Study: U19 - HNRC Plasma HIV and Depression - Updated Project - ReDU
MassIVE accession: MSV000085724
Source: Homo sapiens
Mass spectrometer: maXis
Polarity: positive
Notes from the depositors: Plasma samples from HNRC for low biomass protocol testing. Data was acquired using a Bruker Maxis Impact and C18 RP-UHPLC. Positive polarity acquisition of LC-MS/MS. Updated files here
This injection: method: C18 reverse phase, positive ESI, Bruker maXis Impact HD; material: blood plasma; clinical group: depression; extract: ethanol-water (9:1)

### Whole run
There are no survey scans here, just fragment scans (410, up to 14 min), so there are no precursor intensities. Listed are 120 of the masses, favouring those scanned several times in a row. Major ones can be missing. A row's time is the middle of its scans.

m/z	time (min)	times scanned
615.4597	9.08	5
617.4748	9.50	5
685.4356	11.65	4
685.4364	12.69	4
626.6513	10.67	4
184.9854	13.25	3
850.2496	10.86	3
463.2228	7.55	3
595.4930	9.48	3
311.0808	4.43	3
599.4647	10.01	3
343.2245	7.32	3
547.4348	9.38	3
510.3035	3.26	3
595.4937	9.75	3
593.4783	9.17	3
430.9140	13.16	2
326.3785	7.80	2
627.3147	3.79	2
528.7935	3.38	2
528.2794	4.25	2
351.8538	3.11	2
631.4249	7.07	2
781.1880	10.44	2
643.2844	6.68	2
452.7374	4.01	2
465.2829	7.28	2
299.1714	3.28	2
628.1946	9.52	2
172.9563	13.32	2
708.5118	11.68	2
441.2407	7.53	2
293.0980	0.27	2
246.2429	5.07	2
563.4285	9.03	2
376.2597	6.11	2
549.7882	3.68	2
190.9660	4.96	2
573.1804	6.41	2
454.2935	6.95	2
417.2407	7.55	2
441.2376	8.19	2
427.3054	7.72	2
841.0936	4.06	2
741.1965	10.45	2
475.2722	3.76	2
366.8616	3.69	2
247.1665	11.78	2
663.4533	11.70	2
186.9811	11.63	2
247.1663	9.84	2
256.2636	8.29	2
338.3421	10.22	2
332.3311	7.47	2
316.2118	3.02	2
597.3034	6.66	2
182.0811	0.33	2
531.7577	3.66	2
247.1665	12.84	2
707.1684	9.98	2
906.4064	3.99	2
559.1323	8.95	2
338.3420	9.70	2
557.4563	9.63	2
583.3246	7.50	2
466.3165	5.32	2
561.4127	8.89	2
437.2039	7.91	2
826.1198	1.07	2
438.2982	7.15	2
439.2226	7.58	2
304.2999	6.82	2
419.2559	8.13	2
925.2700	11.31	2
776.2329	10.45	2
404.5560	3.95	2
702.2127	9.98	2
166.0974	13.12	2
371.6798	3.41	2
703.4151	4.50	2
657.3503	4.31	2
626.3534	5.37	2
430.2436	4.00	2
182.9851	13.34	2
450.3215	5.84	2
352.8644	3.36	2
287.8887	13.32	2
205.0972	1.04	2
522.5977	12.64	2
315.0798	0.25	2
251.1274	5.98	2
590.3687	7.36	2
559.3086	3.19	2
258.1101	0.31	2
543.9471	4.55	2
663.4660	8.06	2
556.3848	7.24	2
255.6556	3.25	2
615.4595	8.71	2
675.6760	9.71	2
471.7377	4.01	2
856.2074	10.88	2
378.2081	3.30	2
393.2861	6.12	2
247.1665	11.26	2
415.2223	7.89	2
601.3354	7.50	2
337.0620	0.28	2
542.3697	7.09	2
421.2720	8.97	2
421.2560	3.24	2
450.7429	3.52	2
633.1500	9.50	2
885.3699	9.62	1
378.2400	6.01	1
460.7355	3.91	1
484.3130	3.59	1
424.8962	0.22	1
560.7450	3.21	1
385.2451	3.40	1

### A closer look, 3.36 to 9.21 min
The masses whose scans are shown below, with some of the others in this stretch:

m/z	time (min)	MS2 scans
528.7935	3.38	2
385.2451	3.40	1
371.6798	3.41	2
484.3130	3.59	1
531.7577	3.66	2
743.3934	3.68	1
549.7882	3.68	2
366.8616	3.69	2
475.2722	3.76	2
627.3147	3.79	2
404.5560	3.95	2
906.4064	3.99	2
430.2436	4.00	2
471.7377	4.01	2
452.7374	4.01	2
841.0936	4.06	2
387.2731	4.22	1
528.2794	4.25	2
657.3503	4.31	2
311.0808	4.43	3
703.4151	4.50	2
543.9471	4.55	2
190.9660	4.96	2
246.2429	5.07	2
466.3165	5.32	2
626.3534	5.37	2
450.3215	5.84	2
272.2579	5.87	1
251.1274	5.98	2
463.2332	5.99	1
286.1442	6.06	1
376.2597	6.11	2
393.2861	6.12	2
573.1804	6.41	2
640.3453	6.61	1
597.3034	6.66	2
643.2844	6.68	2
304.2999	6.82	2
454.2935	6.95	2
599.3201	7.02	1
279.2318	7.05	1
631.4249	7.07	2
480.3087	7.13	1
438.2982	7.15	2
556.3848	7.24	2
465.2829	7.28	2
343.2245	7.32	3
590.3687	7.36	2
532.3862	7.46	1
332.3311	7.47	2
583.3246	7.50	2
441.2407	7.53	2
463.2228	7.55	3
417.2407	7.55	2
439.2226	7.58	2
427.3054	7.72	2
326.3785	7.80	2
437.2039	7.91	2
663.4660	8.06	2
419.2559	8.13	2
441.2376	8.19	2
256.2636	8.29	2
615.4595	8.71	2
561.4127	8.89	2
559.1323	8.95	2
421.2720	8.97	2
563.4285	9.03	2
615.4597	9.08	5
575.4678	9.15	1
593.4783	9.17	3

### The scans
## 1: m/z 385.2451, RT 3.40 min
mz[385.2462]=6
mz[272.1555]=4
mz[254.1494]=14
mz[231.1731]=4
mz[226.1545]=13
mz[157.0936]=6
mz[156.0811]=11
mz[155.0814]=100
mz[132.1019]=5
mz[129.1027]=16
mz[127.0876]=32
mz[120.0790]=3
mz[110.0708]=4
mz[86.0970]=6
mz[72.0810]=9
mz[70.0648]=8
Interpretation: Peaks explained: 254.1494 C12H20N3O3+, 226.1545 C11H20N3O2+, 155.0814 C7H11N2O2+, 129.1027 C6H13N2O+. C18H33N4O5+; most likely C18H32N4O5 as [M+H]+. No structure assigned. Likely class: Polypeptides.
Ranked candidates for C18H32N4O5 [M+H]+:
  CC(C)CC(NC(=O)C(NC(=O)CNC(=O)C1CCCN1)C(C)C)C(=O)O (in silico) (10%)
  CCC(C)C(NC(=O)C(NC(=O)CNC(=O)C1CCCN1)C(C)C)C(=O)O (in silico) (7%)
  other (83%)

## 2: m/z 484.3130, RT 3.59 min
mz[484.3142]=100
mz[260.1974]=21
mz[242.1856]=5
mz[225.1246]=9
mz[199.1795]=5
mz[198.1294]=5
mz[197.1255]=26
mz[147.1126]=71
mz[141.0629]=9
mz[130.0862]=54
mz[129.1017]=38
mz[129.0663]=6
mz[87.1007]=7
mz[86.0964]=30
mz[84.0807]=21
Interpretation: Peaks explained: 147.1126 C6H15N2O2+, 130.0862 C6H12NO2+. Composition C23H42N5O6+; not identified further. Likely class: Polypeptides.

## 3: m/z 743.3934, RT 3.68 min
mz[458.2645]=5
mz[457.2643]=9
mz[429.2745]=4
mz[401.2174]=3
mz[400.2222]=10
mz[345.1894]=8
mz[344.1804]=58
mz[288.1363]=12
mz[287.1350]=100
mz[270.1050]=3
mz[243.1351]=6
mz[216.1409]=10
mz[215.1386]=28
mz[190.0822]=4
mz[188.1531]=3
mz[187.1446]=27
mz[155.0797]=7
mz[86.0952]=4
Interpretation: Fragments: 400.2222 C22H30N3O4+, 344.1804 C15H26N3O6+, 215.1386 C10H19N2O3+, 187.1446 C9H19N2O2+. C32H55N8O12+; most likely C32H54N8O12 as [M+H]+. No structure assigned. Likely class: Carboxylic acids and derivatives.

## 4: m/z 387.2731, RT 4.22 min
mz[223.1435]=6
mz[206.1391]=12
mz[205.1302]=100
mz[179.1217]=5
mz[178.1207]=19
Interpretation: Assigned ions: 223.1435 C12H19N2O2+, 205.1302 C10H18N2NaO+, 178.1207 C9H17NNaO+. Composition C20H36N4NaO2+; not identified further.

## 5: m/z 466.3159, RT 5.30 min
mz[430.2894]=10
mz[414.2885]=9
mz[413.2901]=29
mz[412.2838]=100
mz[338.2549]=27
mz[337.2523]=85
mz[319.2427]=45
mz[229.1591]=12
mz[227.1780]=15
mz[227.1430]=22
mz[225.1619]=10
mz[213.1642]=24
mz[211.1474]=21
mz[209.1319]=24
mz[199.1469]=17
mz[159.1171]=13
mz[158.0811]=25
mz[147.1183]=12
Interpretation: C26H43NO6, [M+H]+: glycocholic acid or an isomer (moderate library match). C1C2C(C(O)CC3CC(O)CCC32C)C2CCC(C(C)CCC(=O)NCC(=O)O)C2(C)C1O. Compound class: Lipids and lipid-like molecules / Steroids and steroid derivatives.

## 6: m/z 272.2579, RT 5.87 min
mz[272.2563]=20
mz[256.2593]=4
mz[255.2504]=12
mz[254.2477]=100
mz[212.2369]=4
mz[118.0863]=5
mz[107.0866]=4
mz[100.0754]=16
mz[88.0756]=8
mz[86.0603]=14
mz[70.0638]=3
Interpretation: Fragments: 254.2477 C16H32NO+, 100.0754 C5H10NO+, 88.0756 C4H10NO+, 86.0603 C4H8NO+. C16H34NO2+; most likely C16H33NO2 as [M+H]+. No structure assigned.
Ranked candidates for C16H33NO2 [M+H]+:
  CCCCCCCCCCCCN1CCOC(O)C1 (in silico) (11%)
  other (89%)

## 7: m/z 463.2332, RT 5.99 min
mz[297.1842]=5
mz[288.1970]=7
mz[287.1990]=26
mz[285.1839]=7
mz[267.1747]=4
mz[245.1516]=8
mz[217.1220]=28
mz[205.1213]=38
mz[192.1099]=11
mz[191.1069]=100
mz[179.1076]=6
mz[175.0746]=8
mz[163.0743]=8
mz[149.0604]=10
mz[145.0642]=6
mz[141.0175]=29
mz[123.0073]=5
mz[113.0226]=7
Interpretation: Fragment formulas: 205.1213 C13H17O2+, 191.1069 C12H15O2+. Composition C25H35O8+; not identified further.

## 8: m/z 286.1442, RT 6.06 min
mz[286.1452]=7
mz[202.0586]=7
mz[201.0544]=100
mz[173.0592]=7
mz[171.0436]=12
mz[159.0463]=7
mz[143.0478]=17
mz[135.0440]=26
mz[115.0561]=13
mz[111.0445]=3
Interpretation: Neutral losses: C5H11N (piperidine) to 201.0544. C17H19NO3, seen as [M+H]+. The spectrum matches Piperine, O=C(C=CC=Cc1ccc2c(c1)OCO2)N1CCCCC1 (MSI level 2). (Alkaloids and derivatives)

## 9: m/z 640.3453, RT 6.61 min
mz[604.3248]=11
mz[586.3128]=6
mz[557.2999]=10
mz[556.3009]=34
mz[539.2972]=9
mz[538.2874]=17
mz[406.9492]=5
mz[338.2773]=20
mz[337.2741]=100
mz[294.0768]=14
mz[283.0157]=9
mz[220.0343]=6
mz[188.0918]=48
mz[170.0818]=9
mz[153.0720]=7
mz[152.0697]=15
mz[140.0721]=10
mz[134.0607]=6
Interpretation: Assigned ions: 604.3248 C29H51NO10P+, 556.3009 C28H47NO8P+, 337.2741 C21H37O3+, 294.0768 C17H12NO4+, 188.0918 C8H14NO4+, 152.0697 C8H10NO2+. C29H55NO12P+; most likely C29H54NO12P as [M+H]+. No structure assigned. Likely class: Glycerophospholipids.
Ranked candidates for C29H54NO12P [M+H]+:
  CCCCCC=CCC=CCCCCCCCC(=O)OCC(O)COP(=O)(O)OCCNCC1(O)OCC(O)C(O)C1O (44%)
  CCCCCC=CCC=CCCCCCCCC(=O)OC(CO)COP(=O)(O)OCCNCC1(O)OCC(O)C(O)C1O (27%)
  Hexosyl LPE 18:2, CCCCCC=CCC=CCCCCCCCC(=O)OC(CO)COP(=O)(O)OCCNC1OC(CO)C(O)C(O)C1O (6%)
  other (23%)

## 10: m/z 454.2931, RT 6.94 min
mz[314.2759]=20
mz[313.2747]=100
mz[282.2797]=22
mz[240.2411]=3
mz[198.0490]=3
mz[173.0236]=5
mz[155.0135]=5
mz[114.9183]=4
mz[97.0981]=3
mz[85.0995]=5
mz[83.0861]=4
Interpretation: Assigned ions: 313.2747 C19H37O3+, 282.2797 C18H36NO+. Level 3: LPE 16:0 | C21H44NO7P | [M+H]+. The spectrum gives chain length, not branching or attachment site.

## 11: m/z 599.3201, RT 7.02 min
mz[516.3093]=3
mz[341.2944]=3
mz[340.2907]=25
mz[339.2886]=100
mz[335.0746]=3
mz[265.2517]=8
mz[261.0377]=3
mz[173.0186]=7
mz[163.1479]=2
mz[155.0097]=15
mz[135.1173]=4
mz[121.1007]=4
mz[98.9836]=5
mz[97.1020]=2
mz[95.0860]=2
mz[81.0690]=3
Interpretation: Assigned ions: 339.2886 C21H39O3+, 265.2517 C18H33O+, 155.0097 C3H8O5P+, 98.9836 H4O4P+. C27H52O12P+; most likely C27H51O12P as [M+H]+. No structure assigned. Likely class: Glycerophospholipids.

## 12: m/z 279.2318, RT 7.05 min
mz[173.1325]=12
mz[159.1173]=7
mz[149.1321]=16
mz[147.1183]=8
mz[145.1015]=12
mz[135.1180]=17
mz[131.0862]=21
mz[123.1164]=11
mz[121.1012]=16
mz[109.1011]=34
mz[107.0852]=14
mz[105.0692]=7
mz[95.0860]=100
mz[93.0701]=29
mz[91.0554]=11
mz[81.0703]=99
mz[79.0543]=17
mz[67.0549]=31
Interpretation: Composition C18H31O2+; not identified further. Likely class: Fatty Acyls.

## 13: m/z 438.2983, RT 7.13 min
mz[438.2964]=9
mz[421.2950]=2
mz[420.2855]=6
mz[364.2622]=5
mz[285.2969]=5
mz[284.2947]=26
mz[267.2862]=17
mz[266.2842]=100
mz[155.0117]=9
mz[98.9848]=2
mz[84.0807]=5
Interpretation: Fragment formulas: 284.2947 C18H38NO+, 266.2842 C18H36N+. Lipid LPE O-16:1 (C21H44NO6P, [M+H]+), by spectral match. Belongs to ether lysophosphatidylethanolamine.

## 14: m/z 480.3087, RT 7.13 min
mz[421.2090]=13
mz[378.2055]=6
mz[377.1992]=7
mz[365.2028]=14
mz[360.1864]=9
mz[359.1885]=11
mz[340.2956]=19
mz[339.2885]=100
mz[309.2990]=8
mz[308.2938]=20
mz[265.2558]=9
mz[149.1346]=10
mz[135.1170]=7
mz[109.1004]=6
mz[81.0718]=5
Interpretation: Fragment formulas: 339.2885 C21H39O3+, 308.2938 C20H38NO+. lysophosphatidylethanolamine; LPE 18:1; C23H46NO7P; [M+H]+.

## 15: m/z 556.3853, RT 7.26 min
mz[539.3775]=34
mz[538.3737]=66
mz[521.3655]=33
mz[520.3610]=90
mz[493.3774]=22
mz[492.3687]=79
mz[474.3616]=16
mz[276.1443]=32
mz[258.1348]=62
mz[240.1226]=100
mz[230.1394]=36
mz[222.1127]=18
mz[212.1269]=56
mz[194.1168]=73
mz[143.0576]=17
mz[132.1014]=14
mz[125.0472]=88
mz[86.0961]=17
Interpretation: C30H54NO8+; most likely C30H53NO8 as [M+H]+. No structure assigned.

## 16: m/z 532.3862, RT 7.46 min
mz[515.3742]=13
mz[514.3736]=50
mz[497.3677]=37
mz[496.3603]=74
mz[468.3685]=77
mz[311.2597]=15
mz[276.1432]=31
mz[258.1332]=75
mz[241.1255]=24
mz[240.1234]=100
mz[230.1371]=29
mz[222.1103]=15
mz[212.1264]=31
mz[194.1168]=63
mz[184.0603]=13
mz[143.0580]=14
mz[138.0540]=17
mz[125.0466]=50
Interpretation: Fragments: 468.3685 C27H50NO5+, 258.1332 C12H20NO5+, 240.1234 C12H18NO4+, 194.1168 C11H16NO2+. C28H54NO8+; most likely C28H53NO8 as [M+H]+. No structure assigned.

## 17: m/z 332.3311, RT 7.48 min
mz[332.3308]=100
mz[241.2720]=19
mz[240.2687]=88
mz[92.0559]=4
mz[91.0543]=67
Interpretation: Fragment formulas: 240.2687 C16H34N+, 91.0543 C7H7+. Benzyl-dimethyl-tetradecylammonium, CCCCCCCCCCCCCC[N+](C)(C)Cc1ccccc1 or a close isomer (C23H42N, [M]+). Likely class: Benzene and substituted derivatives.

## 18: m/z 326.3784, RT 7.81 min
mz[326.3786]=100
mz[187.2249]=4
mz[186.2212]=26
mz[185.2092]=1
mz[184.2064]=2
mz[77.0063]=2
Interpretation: Fragments: 186.2212 C12H28N+, 184.2064 C12H26N+. Didecyl-dimethylammonium, CCCCCCCCCC[N+](C)(C)CCCCCCCCCC or a close isomer (C22H48N, [M]+). Likely class: Organonitrogen compounds.

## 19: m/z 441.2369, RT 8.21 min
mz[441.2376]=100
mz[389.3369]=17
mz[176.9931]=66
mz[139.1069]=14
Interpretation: Ion formula probably C21H39NaO6P+. Likely class: Glycerophospholipids. This scan alone may not settle the call.
Ranked candidates for C21H39O6P [M+Na]+:
  CPA(18:1(9Z)/0:0), CCCCCCCCC=CCCCCCCCC(=O)OCC1COP(=O)(O)O1 (38%)
  CPA(18:1(11Z)/0:0), CCCCCCC=CCCCCCCCCCC(=O)OCC1COP(=O)(O)O1 (7%)
  other (55%)

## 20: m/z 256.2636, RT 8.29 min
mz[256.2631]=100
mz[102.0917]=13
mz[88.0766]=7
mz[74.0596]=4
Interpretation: Peaks explained: 102.0917 C5H12NO+, 74.0596 C3H8NO+. C16H34NO+; most likely C16H33NO as [M+H]+. No structure assigned.
Ranked candidates for C16H33NO [M+H]+:
  Palmitamide, CCCCCCCCCCCCCCCC(N)=O (32%)
  N-tetradecylacetamide, CCCCCCCCCCCCCCNC(C)=O (10%)
  N-(12-methyltridecyl)acetamide, CC(=O)NCCCCCCCCCCCC(C)C (5%)
  N-methylpentadecanamide, CCCCCCCCCCCCCCC(=O)NC (5%)
  N-dodecylbutanamide, CCCCCCCCCCCCNC(=O)CCC (4%)
  other (44%)

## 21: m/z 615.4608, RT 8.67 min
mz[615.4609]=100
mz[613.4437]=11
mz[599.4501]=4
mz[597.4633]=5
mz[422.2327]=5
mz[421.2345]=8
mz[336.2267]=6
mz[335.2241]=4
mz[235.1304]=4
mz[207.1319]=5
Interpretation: Ion formula probably C36H64NaO6+. This scan alone may not settle the call.

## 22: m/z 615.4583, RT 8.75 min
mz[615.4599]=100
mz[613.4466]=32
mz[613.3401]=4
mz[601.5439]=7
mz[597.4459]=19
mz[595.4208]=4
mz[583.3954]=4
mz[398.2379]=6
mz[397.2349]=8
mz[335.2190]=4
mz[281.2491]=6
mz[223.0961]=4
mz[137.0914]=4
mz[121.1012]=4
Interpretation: Neutral losses: H2O to 597.4459. Ion formula probably C36H64NaO6+. This scan alone may not settle the call.

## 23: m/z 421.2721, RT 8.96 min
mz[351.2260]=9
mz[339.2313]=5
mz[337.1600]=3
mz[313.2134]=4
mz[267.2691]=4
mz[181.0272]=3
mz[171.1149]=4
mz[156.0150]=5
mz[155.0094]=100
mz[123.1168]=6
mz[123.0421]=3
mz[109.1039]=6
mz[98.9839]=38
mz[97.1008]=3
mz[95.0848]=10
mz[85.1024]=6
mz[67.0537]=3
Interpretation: Ion formula probably C21H42O6P+. This scan alone may not settle the call.
Ranked candidates for C21H41O6P [M+H]+:
  CPA(18:0/0:0), CCCCCCCCCCCCCCCCCC(=O)OCC1COP(=O)(O)O1 (26%)
  other (74%)

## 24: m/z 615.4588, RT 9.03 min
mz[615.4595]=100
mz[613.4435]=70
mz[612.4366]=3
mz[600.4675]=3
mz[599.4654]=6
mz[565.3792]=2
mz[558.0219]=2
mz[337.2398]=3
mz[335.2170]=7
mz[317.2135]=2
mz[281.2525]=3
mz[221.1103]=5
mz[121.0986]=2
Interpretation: Composition C36H64NaO6+; not identified further. This scan alone may not settle the call.

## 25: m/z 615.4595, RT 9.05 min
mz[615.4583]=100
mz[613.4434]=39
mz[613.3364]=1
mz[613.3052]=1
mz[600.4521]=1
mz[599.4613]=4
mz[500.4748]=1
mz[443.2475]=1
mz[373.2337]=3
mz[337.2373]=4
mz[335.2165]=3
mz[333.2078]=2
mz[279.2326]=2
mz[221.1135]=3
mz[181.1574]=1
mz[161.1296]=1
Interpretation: Assigned product ions: 373.2337 C21H34NaO4+, 337.2373 C20H33O4+, 279.2326 C18H31O2+. Ion formula probably C36H64NaO6+.

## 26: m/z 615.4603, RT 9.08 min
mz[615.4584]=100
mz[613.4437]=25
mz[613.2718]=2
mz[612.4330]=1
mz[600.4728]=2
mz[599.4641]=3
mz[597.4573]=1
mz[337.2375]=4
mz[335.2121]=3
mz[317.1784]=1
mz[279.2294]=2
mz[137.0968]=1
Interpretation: Assigned product ions: 337.2375 C20H33O4+, 279.2294 C16H32NaO2+. C36H64NaO6+; most likely C36H64O6 as [M+Na]+. No structure assigned.

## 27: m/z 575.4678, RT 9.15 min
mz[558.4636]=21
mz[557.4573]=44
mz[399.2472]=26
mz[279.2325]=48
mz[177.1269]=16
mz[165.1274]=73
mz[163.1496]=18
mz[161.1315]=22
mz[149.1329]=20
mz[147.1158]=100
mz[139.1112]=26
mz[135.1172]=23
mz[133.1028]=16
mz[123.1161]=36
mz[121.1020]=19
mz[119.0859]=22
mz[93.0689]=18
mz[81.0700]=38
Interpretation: Neutral losses: H2O to 557.4573. Assigned product ions: 279.2325 C18H31O2+, 165.1274 C11H17O+, 147.1158 C11H15+. Ion formula probably C36H63O5+.

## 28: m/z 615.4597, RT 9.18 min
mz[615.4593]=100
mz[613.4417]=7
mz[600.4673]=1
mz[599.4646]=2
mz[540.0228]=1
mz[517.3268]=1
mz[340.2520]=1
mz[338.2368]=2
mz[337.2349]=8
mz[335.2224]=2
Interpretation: Fragment formulas: 337.2349 C18H34NaO4+, 335.2224 C20H31O4+. C36H64NaO6+; most likely C36H64O6 as [M+Na]+. No structure assigned.

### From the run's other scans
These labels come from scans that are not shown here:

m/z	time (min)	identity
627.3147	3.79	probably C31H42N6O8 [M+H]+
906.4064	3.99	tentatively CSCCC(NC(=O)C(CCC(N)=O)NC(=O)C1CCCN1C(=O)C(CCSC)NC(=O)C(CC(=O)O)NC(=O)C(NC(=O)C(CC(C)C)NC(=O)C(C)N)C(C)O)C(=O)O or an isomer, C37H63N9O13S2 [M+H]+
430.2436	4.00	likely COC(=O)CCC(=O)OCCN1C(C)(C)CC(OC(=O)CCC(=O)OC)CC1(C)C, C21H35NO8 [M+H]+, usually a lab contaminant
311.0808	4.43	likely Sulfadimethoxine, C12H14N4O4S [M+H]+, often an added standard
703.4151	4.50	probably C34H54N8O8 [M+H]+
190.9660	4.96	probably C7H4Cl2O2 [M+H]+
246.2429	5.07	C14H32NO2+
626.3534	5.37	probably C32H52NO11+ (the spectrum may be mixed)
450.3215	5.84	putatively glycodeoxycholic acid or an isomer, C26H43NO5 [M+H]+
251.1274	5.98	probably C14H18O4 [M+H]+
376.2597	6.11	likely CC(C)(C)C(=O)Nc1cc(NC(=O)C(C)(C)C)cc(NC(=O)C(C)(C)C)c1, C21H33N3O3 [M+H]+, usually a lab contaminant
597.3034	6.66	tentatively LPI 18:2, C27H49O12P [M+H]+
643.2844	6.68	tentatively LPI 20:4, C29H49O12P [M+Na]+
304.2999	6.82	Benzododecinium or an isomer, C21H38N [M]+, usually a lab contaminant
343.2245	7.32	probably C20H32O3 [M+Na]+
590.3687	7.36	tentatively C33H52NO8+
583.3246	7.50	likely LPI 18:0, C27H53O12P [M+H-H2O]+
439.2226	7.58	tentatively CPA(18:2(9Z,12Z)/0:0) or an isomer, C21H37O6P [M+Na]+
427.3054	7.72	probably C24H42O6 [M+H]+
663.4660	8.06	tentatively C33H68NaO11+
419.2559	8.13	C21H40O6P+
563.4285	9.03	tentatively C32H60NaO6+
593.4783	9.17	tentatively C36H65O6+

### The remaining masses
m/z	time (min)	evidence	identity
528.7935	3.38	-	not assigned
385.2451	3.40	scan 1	probably C18H32N4O5 [M+H]+
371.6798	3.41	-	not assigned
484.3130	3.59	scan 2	C23H42N5O6+
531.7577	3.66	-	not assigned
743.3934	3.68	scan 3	probably C32H54N8O12 [M+H]+
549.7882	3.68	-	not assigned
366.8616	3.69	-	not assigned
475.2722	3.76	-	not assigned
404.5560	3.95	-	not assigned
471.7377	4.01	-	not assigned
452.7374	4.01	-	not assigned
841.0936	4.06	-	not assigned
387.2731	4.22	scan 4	C20H36N4NaO2+
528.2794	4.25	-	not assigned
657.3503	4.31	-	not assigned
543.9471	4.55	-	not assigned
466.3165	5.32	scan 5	tentatively glycocholic acid or an isomer, C26H43NO6 [M+H]+
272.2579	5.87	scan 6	probably C16H33NO2 [M+H]+
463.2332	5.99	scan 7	C25H35O8+
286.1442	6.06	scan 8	putatively Piperine, C17H19NO3 [M+H]+
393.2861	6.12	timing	probably [M+NH4]+ of the molecule that gives 376.2597 (C21H33N3O3), usually a lab contaminant
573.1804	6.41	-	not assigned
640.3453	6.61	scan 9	probably C29H54NO12P [M+H]+
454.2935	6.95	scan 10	LPE 16:0, C21H44NO7P [M+H]+
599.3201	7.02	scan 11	probably C27H51O12P [M+H]+
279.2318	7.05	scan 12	C18H31O2+
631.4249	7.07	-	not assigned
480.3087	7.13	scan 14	LPE 18:1, C23H46NO7P [M+H]+
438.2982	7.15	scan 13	putatively LPE O-16:1, C21H44NO6P [M+H]+
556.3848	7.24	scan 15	probably C30H53NO8 [M+H]+
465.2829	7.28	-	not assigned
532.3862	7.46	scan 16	probably C28H53NO8 [M+H]+
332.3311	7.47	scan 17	Benzyl-dimethyl-tetradecylammonium or an isomer, C23H42N [M]+, usually a lab contaminant
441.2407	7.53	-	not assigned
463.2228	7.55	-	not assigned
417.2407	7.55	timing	probably [M+H]+ of the molecule that gives 439.2226 (tentatively CPA(18:2(9Z,12Z)/0:0) or an isomer)
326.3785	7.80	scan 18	Didecyl-dimethylammonium or an isomer, C22H48N [M]+, usually a lab contaminant
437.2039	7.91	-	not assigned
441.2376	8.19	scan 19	tentatively C21H39NaO6P+
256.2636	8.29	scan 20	probably C16H33NO [M+H]+
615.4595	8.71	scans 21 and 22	tentatively C36H64NaO6+
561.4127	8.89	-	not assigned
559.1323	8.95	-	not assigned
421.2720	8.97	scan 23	tentatively C21H42O6P+
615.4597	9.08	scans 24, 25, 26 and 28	probably C36H64O6 [M+Na]+
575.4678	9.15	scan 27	tentatively C36H63O5+

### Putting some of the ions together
- At 6.11 min, 2 masses probably come from one molecule, likely CC(C)(C)C(=O)Nc1cc(NC(=O)C(C)(C)C)cc(NC(=O)C(C)(C)C)c1 (C21H33N3O3), usually a lab contaminant: 376.2597 [M+H]+ and 393.2861 [M+NH4]+.
- At 7.58 min, 2 masses probably come from one molecule, tentatively CPA(18:2(9Z,12Z)/0:0) or an isomer (C21H37O6P): 439.2226 [M+Na]+ and 417.2407 [M+H]+.